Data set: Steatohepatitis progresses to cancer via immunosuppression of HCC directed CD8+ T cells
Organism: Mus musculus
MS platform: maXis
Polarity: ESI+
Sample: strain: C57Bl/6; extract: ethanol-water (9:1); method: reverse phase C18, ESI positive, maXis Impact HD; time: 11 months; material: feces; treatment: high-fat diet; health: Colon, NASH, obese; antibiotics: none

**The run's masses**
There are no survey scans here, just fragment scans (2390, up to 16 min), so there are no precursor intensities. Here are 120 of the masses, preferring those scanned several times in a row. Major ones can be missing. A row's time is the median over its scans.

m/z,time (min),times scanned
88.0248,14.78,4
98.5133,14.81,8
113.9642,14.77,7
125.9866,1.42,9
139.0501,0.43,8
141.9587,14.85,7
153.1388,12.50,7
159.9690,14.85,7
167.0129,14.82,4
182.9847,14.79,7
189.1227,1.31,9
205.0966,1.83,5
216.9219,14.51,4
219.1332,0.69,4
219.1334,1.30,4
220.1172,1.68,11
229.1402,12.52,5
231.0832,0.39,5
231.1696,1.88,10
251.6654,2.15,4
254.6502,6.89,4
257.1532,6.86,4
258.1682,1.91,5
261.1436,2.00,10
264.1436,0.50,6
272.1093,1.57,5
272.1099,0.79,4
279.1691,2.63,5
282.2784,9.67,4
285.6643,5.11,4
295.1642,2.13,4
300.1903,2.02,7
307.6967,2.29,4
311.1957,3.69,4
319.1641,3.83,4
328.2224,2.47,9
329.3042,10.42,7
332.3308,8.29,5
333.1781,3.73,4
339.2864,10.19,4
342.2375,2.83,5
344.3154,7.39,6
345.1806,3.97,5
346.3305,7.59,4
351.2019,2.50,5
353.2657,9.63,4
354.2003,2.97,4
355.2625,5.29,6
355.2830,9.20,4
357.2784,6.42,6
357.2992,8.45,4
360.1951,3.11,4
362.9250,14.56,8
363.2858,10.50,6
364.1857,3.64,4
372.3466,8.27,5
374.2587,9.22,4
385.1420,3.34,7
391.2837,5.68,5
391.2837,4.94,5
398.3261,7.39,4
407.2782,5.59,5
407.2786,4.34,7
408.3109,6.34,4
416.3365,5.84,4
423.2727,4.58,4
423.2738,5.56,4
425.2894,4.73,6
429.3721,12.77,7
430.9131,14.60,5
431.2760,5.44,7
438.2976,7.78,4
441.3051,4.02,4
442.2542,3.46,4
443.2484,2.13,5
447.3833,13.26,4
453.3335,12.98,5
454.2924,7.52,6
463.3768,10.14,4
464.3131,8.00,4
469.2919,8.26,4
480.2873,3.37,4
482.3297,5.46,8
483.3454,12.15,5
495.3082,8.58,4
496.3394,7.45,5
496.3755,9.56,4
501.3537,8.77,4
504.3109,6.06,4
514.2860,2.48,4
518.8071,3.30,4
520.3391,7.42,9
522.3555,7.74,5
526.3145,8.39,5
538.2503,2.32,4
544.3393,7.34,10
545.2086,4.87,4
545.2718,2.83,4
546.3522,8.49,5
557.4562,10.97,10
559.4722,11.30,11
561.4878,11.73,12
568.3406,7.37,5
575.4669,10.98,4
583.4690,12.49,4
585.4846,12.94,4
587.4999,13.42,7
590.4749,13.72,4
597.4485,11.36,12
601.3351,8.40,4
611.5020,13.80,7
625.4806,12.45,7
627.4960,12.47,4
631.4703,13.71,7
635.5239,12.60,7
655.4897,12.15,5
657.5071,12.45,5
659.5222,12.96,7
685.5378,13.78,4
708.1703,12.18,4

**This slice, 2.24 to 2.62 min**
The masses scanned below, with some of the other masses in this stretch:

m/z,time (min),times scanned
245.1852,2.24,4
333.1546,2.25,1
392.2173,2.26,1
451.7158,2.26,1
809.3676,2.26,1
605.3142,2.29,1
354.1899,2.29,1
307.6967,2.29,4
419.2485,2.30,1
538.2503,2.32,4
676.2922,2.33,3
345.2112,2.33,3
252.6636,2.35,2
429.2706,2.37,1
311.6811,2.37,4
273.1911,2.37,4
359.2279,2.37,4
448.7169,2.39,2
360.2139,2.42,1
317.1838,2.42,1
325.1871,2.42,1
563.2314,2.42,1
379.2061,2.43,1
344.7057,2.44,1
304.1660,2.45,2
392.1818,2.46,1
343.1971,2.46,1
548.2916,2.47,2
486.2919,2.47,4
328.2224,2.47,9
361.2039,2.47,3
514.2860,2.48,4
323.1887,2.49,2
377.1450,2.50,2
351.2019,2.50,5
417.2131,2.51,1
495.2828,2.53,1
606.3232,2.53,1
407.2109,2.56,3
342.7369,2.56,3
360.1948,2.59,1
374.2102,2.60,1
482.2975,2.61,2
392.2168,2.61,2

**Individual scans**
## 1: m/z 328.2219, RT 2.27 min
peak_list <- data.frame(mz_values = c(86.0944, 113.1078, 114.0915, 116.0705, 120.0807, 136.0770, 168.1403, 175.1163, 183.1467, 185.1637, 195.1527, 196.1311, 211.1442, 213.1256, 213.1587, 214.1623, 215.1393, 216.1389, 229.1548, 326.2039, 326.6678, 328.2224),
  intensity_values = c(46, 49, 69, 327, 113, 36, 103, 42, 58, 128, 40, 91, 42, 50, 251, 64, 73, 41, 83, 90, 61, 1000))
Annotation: Ion C16H30N3O4+, likely [M+H]+ of C16H29N3O4; structure open.
Peak formulas, by exact mass:
  m/z 328.2224 precursor
  m/z 229.1548 C11H21N2O3+ (loss of C5H9NO)
  m/z 216.1389 C14H18NO+
  m/z 215.1393 C10H19N2O3+ (loss of C6H11NO)
  m/z 213.1587 C11H21N2O2+ (loss of C5H9NO2)
  m/z 213.1256 C13H15N3+•
  m/z 211.1442 C11H19N2O2+ (loss of C5H11NO2)
  m/z 185.1637 C10H21N2O+ (loss of C6H9NO3)
  m/z 120.0807 C8H10N+
  m/z 116.0705 C5H10NO2+
  m/z 114.0915 C6H12NO+
  m/z 113.1078 C6H13N2+
Candidates for C16H29N3O4 [M+H]+, with the chance of each:
  Leu-Val-Pro, CC(C)CC(N)C(=O)NC(C(=O)N1CCCC1C(=O)O)C(C)C, p=0.06
  Ile-Val-Pro, CCC(C)C(N)C(=O)NC(C(=O)N1CCCC1C(=O)O)C(C)C, p=0.06
  not listed, p=0.88

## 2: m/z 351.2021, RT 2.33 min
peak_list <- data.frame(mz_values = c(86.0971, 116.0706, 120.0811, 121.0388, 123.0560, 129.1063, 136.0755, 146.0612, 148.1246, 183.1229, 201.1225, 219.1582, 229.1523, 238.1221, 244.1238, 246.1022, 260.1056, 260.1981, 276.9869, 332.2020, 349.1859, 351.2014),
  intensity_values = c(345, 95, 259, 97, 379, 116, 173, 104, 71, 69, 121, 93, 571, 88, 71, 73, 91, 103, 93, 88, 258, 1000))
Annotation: Tentative composition C17H27N4O4+. A better scan would help confirm this.

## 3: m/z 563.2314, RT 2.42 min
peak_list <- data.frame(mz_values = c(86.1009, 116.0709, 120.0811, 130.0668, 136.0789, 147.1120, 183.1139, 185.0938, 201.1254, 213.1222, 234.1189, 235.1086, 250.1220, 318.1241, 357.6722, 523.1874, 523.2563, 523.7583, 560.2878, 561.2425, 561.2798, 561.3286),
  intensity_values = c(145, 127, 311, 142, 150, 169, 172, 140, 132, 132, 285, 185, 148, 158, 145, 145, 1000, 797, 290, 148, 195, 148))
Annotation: Small ions: 147.1120 C6H15N2O2+, 120.0811 C8H10N+, 116.0709 C5H10NO2+. Often a marker: 120.0811 (phenylalanine immonium); isomers are possible. Formula: undetermined. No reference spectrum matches.

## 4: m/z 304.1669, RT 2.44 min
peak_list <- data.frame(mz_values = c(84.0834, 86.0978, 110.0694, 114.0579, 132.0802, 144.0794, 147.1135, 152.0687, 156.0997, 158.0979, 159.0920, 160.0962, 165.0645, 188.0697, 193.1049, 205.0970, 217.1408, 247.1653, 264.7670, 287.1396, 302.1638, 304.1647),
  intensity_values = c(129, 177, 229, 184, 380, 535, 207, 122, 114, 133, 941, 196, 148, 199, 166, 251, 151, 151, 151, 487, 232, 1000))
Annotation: Tentative composition C16H22N3O3+. A better scan would help confirm this.

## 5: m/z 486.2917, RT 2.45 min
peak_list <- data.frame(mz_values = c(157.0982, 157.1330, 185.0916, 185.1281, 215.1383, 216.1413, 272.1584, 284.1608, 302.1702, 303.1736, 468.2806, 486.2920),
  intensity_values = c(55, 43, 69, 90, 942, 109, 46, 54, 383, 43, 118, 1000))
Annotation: Ion C22H40N5O7+, likely [M+H]+ of C22H39N5O7; structure open. Class: Polypeptides.
Peak formulas, by exact mass:
  m/z 486.2920 precursor
  m/z 468.2806 C22H38N5O6+ (loss of H2O)
  m/z 302.1702 C13H24N3O5+ (loss of C9H16N2O2)
  m/z 284.1608 C13H22N3O4+
  m/z 272.1584 C12H22N3O4+
  m/z 215.1383 C10H19N2O3+
  m/z 185.1281 C9H17N2O2+
  m/z 185.0916 C8H13N2O3+
  m/z 157.1330 C8H17N2O+
  m/z 157.0982 C7H13N2O2+
Candidates for C22H39N5O7 [M+H]+, with the chance of each:
  CC(C)CC(N)C(=O)NC(C)C(=O)NC(CO)C(=O)N1CCCC1C(=O)NC(C(=O)O)C(C)C (in silico), p=0.09
  CC(C)CC(NC(=O)C(C)N)C(=O)NC(CO)C(=O)N1CCCC1C(=O)NC(C(=O)O)C(C)C (in silico), p=0.03
  not listed, p=0.88

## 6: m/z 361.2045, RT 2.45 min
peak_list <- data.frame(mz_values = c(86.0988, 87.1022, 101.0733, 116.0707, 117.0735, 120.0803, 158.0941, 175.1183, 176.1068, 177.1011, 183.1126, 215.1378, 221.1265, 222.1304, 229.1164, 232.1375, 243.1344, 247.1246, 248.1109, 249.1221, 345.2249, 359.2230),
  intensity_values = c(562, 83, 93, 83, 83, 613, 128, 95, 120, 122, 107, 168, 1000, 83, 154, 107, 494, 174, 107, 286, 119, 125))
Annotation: Small ions: 120.0803 C8H10N+, 116.0707 C5H10NO2+. Often a marker: 120.0803 (phenylalanine immonium); isomers are possible. Formula: undetermined. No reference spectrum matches.

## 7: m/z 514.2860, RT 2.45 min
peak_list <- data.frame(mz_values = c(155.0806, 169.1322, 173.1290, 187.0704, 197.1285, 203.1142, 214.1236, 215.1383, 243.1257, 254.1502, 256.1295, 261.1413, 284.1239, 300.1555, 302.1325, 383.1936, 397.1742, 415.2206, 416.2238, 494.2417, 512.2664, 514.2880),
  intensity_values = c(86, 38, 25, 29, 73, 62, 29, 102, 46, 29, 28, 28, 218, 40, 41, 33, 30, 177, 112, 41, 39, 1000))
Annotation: Ion C23H40N5O8+, likely [M+H]+ of C23H39N5O8; structure open. A better scan would help confirm this.
Peak formulas, by exact mass:
  m/z 514.2880 precursor
  m/z 416.2238 C18H32N4O7+•
  m/z 300.1555 C13H22N3O5+
  m/z 284.1239 C12H18N3O5+
  m/z 256.1295 C11H18N3O4+
  m/z 254.1502 C12H20N3O3+
  m/z 243.1257 C15H17NO2+•
  m/z 215.1383 C10H19N2O3+
  m/z 214.1236 C14H16NO+
  m/z 203.1142 C7H15N4O3+
  m/z 197.1285 C10H17N2O2+
  m/z 187.0704 C7H11N2O4+
  m/z 173.1290 C8H17N2O2+
  m/z 155.0806 C7H11N2O2+

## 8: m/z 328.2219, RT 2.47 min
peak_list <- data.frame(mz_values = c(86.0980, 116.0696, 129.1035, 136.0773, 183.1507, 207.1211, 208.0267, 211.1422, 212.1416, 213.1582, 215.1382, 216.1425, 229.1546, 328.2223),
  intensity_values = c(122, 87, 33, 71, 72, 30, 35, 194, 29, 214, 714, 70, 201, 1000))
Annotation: Tentatively Ile-Pro-Val, CCC(C)C(N)C(=O)N1CCCC1C(=O)NC(C(=O)O)C(C)C or a related isomer (C16H29N3O4, [M+H]+).
Peak formulas, by exact mass:
  m/z 328.2223 precursor
  m/z 229.1546 C11H21N2O3+ (loss of C5H9NO)
  m/z 215.1382 C10H19N2O3+ (loss of C6H11NO)
  m/z 213.1582 C11H21N2O2+ (loss of C5H9NO2)
  m/z 116.0696 C5H10NO2+
Candidates for C16H29N3O4 [M+H]+, with the chance of each:
  Ile-Pro-Val, CCC(C)C(N)C(=O)N1CCCC1C(=O)NC(C(=O)O)C(C)C, p=0.14
  Leu-Pro-Val, CC(C)CC(N)C(=O)N1CCCC1C(=O)NC(C(=O)O)C(C)C, p=0.06
  Leu-Val-Pro, CC(C)CC(N)C(=O)NC(C(=O)N1CCCC1C(=O)O)C(C)C, p=0.03
  not listed, p=0.77

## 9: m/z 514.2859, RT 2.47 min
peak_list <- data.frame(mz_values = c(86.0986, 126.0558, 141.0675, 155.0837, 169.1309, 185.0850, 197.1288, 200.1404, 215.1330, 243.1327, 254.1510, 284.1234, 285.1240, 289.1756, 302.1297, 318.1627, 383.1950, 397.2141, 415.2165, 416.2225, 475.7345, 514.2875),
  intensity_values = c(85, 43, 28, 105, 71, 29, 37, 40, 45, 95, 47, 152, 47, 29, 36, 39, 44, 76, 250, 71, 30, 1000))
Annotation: Ion C23H40N5O8+, likely [M+H]+ of C23H39N5O8; structure open.
Peak formulas, by exact mass:
  m/z 514.2875 precursor
  m/z 415.2165 C18H31N4O7+ (loss of C5H9NO)
  m/z 318.1627 C8H24N5O8+ (loss of C15H16)
  m/z 302.1297 C7H20N5O8+
  m/z 289.1756 C13H25N2O5+
  m/z 284.1234 C12H18N3O5+
  m/z 243.1327 C11H19N2O4+
  m/z 197.1288 C10H17N2O2+
  m/z 126.0558 C6H8NO2+

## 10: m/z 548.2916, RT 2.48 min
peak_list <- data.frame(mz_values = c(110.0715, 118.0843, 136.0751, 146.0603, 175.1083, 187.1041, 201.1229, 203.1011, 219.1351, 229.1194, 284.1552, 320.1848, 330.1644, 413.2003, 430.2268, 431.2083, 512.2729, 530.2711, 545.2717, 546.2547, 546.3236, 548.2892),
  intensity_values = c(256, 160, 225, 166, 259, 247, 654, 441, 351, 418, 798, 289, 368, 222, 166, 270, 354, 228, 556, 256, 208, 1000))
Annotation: Tentative composition C23H42N5O10+. A better scan would help confirm this.
Peak formulas, by exact mass:
  m/z 548.2892 precursor
  m/z 512.2729 C23H38N5O8+ (loss of 2 H2O)
  m/z 330.1644 C14H24N3O6+
  m/z 320.1848 C18H26NO4+
  m/z 284.1552 C8H22N5O6+
  m/z 229.1194 C10H17N2O4+
  m/z 219.1351 C9H19N2O4+
  m/z 201.1229 C9H17N2O3+
  m/z 175.1083 C7H15N2O3+
  m/z 146.0603 C9H8NO+
  m/z 136.0751 C8H10NO+
  m/z 110.0715 C5H8N3+

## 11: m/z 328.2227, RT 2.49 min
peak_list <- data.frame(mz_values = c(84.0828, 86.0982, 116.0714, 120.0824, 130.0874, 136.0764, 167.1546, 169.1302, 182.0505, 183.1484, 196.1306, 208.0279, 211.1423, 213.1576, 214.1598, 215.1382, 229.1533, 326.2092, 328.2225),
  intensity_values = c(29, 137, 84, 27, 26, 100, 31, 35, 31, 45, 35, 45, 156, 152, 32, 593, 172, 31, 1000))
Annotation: Tentatively Ile-Pro-Val, CCC(C)C(N)C(=O)N1CCCC1C(=O)NC(C(=O)O)C(C)C or a related isomer (C16H29N3O4, [M+H]+).
Peak formulas, by exact mass:
  m/z 328.2225 precursor
  m/z 229.1533 C11H21N2O3+ (loss of C5H9NO)
  m/z 215.1382 C10H19N2O3+ (loss of C6H11NO)
  m/z 183.1484 C10H19N2O+ (loss of C6H11NO3)
  m/z 167.1546 C10H19N2+ (loss of C6H11NO4)
  m/z 136.0764 C8H10NO+ (loss of C8H20N2O3)
  m/z 116.0714 C5H10NO2+
Candidates for C16H29N3O4 [M+H]+, with the chance of each:
  Ile-Pro-Val, CCC(C)C(N)C(=O)N1CCCC1C(=O)NC(C(=O)O)C(C)C, p=0.14
  Leu-Pro-Val, CC(C)CC(N)C(=O)N1CCCC1C(=O)NC(C(=O)O)C(C)C, p=0.06
  Leu-Val-Pro, CC(C)CC(N)C(=O)NC(C(=O)N1CCCC1C(=O)O)C(C)C, p=0.03
  not listed, p=0.77

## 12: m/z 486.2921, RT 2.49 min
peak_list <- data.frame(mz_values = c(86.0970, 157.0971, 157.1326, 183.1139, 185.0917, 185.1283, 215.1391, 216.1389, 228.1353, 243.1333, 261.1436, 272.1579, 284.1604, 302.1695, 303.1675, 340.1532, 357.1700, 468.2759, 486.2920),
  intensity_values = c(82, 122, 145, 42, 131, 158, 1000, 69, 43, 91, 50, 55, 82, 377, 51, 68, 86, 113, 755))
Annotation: Ion C22H40N5O7+, likely [M+H]+ of C22H39N5O7; structure open.
Peak formulas, by exact mass:
  m/z 486.2920 precursor
  m/z 302.1695 C13H24N3O5+ (loss of C9H16N2O2)
  m/z 284.1604 C13H22N3O4+
  m/z 272.1579 C7H22N5O6+
  m/z 261.1436 C11H21N2O5+
  m/z 243.1333 C11H19N2O4+
  m/z 216.1389 C14H18NO+
  m/z 215.1391 C10H19N2O3+
  m/z 185.1283 C9H17N2O2+
  m/z 185.0917 C8H13N2O3+
  m/z 183.1139 C9H15N2O2+
  m/z 157.1326 C8H17N2O+
  m/z 157.0971 C7H13N2O2+
  m/z 86.0970 C5H12N+
Candidates for C22H39N5O7 [M+H]+, with the chance of each:
  CC(C)CC(N)C(=O)NC(C)C(=O)NC(CO)C(=O)N1CCCC1C(=O)NC(C(=O)O)C(C)C (in silico), p=0.09
  CC(C)CC(NC(=O)C(C)N)C(=O)NC(CO)C(=O)N1CCCC1C(=O)NC(C(=O)O)C(C)C (in silico), p=0.03
  not listed, p=0.88

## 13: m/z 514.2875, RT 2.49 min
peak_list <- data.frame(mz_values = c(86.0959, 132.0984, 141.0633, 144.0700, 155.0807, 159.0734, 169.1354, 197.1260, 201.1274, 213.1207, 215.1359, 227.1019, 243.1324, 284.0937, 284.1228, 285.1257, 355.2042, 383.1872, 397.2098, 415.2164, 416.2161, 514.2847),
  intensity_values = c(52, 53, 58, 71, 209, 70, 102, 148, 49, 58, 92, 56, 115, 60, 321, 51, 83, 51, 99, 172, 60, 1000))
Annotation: Ion C23H40N5O8+, likely [M+H]+ of C23H39N5O8; structure open. A better scan would help confirm this.
Peak formulas, by exact mass:
  m/z 514.2847 precursor
  m/z 415.2164 C18H31N4O7+ (loss of C5H9NO)
  m/z 397.2098 C18H29N4O6+ (loss of C5H11NO2)
  m/z 284.1228 C12H18N3O5+
  m/z 227.1019 C10H15N2O4+
  m/z 213.1207 C5H17N4O5+
  m/z 201.1274 C14H17O+
  m/z 197.1260 C8H15N5O+•
  m/z 155.0807 C7H11N2O2+
  m/z 86.0959 C5H12N+

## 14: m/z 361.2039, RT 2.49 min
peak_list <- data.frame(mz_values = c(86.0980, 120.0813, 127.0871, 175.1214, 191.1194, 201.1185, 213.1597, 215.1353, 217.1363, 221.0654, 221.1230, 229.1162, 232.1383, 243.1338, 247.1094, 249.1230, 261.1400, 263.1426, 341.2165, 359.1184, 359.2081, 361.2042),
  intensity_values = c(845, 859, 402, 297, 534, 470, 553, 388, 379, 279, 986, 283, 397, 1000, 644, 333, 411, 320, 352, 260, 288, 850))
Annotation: Small ions: 127.0871 C6H11N2O+, 120.0813 C8H10N+. Often a marker: 120.0813 (phenylalanine immonium); isomers are possible. Formula: undetermined. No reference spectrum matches.

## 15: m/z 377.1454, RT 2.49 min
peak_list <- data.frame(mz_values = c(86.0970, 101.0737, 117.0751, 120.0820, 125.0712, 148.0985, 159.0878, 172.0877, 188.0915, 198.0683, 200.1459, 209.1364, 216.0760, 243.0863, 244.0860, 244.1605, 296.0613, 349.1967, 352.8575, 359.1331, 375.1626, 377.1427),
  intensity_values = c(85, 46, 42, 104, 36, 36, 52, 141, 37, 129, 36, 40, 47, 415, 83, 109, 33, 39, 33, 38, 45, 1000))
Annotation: [M+H]+ of C17H20N4O6; best candidate, uncertain: Riboflavin, Cc1cc2nc3c(=O)[nH]c(=O)nc-3n(CC(O)C(O)C(O)CO)c2cc1C. Class: Pteridines and derivatives.
Peak formulas, by exact mass:
  m/z 377.1427 precursor
  m/z 359.1331 C17H19N4O5+ (loss of H2O)
  m/z 244.0860 C16H10N3+
  m/z 216.0760 C11H10N3O2+ (loss of C6H11NO4)
  m/z 198.0683 C13H10O2+•
  m/z 188.0915 C8H14NO4+ (loss of C9H7N3O2)
  m/z 172.0877 C10H10N3+
  m/z 159.0878 C5H11N4O2+
  m/z 125.0712 C6H9N2O+
  m/z 86.0970 C5H12N+
Candidates for C17H20N4O6 [M+H]+, with the chance of each:
  Riboflavin, Cc1cc2nc3c(=O)[nH]c(=O)nc-3n(CC(O)C(O)C(O)CO)c2cc1C, p=0.60
  Cc1cc2nc(-c3nnco3)c(=O)n(CC(O)C(O)C(O)CO)c2cc1C, p=0.08
  Cc1cc2nc3[nH]c(=O)n(CC(O)C(O)C(O)CO)c(=O)c3nc2cc1C, p=0.07
  Cc1cccc2c1nc1c(=O)n(C)c(=O)nc-1n2CC(O)C(O)C(O)CO, p=0.06
  not listed, p=0.19

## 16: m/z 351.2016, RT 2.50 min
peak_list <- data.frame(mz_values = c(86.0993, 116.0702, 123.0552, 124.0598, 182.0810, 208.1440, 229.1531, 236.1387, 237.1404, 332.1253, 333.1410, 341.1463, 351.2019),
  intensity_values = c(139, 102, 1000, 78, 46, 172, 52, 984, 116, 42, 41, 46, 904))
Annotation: Tentative composition C17H27N4O4+.
Peak formulas, by exact mass:
  m/z 351.2019 precursor
  m/z 236.1387 C12H18N3O2+ (loss of C5H9NO2)
  m/z 229.1531 C11H21N2O3+ (loss of C6H6N2O)
  m/z 208.1440 C11H18N3O+ (loss of C6H9NO3)
  m/z 182.0810 C9H12NO3+ (loss of C8H15N3O)
  m/z 123.0552 C6H7N2O+
  m/z 116.0702 C5H10NO2+

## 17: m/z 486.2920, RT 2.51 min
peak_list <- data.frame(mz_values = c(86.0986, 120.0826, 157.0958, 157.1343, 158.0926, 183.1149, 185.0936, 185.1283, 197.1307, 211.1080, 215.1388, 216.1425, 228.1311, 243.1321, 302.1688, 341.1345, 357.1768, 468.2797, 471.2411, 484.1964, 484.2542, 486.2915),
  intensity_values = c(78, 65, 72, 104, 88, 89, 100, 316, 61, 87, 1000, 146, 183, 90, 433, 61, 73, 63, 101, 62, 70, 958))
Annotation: Ion C22H40N5O7+, likely [M+H]+ of C22H39N5O7; structure open. A better scan would help confirm this.
Peak formulas, by exact mass:
  m/z 486.2915 precursor
  m/z 468.2797 C22H38N5O6+ (loss of H2O)
  m/z 357.1768 C15H25N4O6+ (loss of C7H15NO)
  m/z 341.1345 C15H21N2O7+ (loss of C7H19N3)
  m/z 228.1311 C5H18N5O5+
  m/z 215.1388 C10H19N2O3+
  m/z 211.1080 C10H15N2O3+
  m/z 185.1283 C9H17N2O2+
  m/z 158.0926 C6H12N3O2+
  m/z 157.1343 C8H17N2O+
Candidates for C22H39N5O7 [M+H]+, with the chance of each:
  CC(C)CC(N)C(=O)NC(C)C(=O)NC(CO)C(=O)N1CCCC1C(=O)NC(C(=O)O)C(C)C (in silico), p=0.08
  CC(C)CC(NC(=O)C(C)N)C(=O)NC(CO)C(=O)N1CCCC1C(=O)NC(C(=O)O)C(C)C (in silico), p=0.03
  not listed, p=0.89

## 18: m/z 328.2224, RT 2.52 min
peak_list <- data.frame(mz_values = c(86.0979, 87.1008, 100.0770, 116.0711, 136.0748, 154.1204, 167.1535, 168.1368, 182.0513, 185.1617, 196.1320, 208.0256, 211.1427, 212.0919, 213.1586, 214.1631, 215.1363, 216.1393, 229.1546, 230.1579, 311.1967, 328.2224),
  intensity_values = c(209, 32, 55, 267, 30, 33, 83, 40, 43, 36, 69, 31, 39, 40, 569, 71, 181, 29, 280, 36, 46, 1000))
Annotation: Ion C16H30N3O4+, likely [M+H]+ of C16H29N3O4; structure open. Class: Carboxylic acids and derivatives.
Peak formulas, by exact mass:
  m/z 328.2224 precursor
  m/z 311.1967 C16H27N2O4+ (loss of NH3)
  m/z 229.1546 C11H21N2O3+ (loss of C5H9NO)
  m/z 213.1586 C11H21N2O2+ (loss of C5H9NO2)
  m/z 212.0919 C10H14NO4+ (loss of C6H16N2)
  m/z 211.1427 C11H19N2O2+ (loss of C5H11NO2)
  m/z 196.1320 C11H18NO2+ (loss of C5H12N2O2)
  m/z 167.1535 C10H19N2+ (loss of C6H11NO4)
  m/z 136.0748 C8H10NO+ (loss of C8H20N2O3)
  m/z 116.0711 C5H10NO2+
Candidates for C16H29N3O4 [M+H]+, with the chance of each:
  Leu-Val-Pro, CC(C)CC(N)C(=O)NC(C(=O)N1CCCC1C(=O)O)C(C)C, p=0.06
  Ile-Val-Pro, CCC(C)C(N)C(=O)NC(C(=O)N1CCCC1C(=O)O)C(C)C, p=0.04
  Val-Leu-Pro, CC(C)CC(NC(=O)C(N)C(C)C)C(=O)N1CCCC1C(=O)O, p=0.03
  not listed, p=0.87

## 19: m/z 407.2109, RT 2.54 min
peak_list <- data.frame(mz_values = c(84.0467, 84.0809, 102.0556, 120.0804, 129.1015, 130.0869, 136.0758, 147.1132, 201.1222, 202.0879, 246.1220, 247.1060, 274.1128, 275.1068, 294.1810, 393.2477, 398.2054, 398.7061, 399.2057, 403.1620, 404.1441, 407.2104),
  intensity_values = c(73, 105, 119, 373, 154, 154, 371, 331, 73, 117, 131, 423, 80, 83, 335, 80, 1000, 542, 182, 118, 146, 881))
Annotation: Small ions: 130.0869 C6H12NO2+, 120.0804 C8H10N+, 102.0556 C4H8NO2+, 84.0809 C5H10N+. Often a marker: 120.0804 (phenylalanine immonium); isomers are possible. Formula: undetermined. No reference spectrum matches.

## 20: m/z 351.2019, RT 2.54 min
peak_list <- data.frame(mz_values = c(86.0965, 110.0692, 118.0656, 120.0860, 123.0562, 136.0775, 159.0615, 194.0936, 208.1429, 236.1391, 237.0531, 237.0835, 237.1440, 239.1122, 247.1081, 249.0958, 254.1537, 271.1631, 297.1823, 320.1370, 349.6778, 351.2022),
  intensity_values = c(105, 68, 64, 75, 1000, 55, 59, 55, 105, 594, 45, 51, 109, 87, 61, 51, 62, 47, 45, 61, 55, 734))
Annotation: Tentative composition C17H27N4O4+.
Peak formulas, by exact mass:
  m/z 351.2022 precursor
  m/z 297.1823 C15H25N2O4+ (loss of C2H2N2)
  m/z 247.1081 C13H15N2O3+ (loss of C4H12N2O)
  m/z 239.1122 C10H15N4O3+ (loss of C7H12O)
  m/z 236.1391 C12H18N3O2+ (loss of C5H9NO2)
  m/z 208.1429 C11H18N3O+ (loss of C6H9NO3)
  m/z 123.0562 C6H7N2O+
  m/z 118.0656 C8H8N+
  m/z 86.0965 C5H12N+

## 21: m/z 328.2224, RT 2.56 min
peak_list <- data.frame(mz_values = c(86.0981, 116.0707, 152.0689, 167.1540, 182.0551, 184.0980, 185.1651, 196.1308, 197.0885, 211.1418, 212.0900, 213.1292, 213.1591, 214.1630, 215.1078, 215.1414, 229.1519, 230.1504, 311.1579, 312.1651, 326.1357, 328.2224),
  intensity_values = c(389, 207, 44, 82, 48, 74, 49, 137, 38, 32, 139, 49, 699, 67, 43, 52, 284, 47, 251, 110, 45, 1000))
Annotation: Composition C16H30N3O4+; not identified further. A better scan would help confirm this.

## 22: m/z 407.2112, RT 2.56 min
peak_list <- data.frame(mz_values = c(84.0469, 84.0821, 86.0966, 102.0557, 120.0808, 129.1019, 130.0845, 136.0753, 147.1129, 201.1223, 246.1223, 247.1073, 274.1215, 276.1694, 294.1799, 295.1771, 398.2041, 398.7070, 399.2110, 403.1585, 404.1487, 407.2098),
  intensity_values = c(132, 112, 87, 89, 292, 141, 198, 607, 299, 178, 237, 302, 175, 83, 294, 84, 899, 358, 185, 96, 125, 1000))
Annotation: Small ions: 120.0808 C8H10N+, 102.0557 C4H8NO2+, 86.0966 C5H12N+. Often a marker: 120.0808 (phenylalanine immonium); isomers are possible. Formula: undetermined. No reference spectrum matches.

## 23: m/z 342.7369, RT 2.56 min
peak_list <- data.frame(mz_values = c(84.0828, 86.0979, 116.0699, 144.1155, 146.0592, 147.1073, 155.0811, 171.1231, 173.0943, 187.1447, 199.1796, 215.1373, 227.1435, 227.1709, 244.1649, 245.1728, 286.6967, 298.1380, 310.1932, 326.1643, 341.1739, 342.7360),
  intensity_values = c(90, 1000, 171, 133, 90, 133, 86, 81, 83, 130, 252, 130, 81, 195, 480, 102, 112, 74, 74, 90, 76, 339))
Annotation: Small ions: 116.0699 C5H10NO2+. Formula: undetermined. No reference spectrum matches.

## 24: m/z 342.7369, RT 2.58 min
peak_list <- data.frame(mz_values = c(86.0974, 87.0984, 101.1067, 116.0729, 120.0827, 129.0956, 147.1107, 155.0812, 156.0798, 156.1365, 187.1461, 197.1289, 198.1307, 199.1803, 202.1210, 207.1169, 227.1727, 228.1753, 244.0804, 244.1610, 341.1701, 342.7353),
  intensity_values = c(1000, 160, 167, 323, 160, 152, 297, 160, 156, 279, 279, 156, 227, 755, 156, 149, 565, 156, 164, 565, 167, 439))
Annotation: Small ions: 101.1067 C5H13N2+, 86.0974 C5H12N+. Often a marker: 86.0974 (leucine or isoleucine immonium); isomers are possible. Formula: undetermined. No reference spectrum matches.

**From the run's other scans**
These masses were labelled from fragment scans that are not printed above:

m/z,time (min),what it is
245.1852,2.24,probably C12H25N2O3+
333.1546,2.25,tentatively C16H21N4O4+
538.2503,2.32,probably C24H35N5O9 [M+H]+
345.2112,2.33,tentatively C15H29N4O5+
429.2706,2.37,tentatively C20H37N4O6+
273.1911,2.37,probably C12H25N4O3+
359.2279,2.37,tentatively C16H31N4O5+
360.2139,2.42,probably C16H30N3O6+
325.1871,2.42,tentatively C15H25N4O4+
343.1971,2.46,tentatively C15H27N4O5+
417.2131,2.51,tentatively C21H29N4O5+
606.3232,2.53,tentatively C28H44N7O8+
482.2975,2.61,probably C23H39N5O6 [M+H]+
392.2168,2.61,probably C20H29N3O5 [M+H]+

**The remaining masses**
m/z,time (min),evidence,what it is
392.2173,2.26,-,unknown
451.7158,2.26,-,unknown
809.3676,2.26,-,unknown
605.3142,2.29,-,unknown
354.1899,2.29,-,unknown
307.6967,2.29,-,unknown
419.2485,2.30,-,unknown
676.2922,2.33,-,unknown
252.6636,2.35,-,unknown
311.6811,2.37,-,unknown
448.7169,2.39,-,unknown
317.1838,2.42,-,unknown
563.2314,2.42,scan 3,unknown
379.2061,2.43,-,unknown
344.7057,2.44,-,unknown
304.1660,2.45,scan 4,tentatively C16H22N3O3+
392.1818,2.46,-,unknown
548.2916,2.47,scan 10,tentatively C23H42N5O10+
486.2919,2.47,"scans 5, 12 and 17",probably C22H39N5O7 [M+H]+
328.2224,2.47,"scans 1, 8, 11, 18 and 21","tentatively Ile-Pro-Val or an isomer, C16H29N3O4 [M+H]+"
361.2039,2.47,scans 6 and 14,unknown
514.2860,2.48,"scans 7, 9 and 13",probably C23H39N5O8 [M+H]+
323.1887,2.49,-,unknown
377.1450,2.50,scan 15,"tentatively Riboflavin, C17H20N4O6 [M+H]+"
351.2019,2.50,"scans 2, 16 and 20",tentatively C17H27N4O4+
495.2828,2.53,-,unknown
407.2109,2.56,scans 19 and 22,unknown
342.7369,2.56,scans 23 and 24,unknown
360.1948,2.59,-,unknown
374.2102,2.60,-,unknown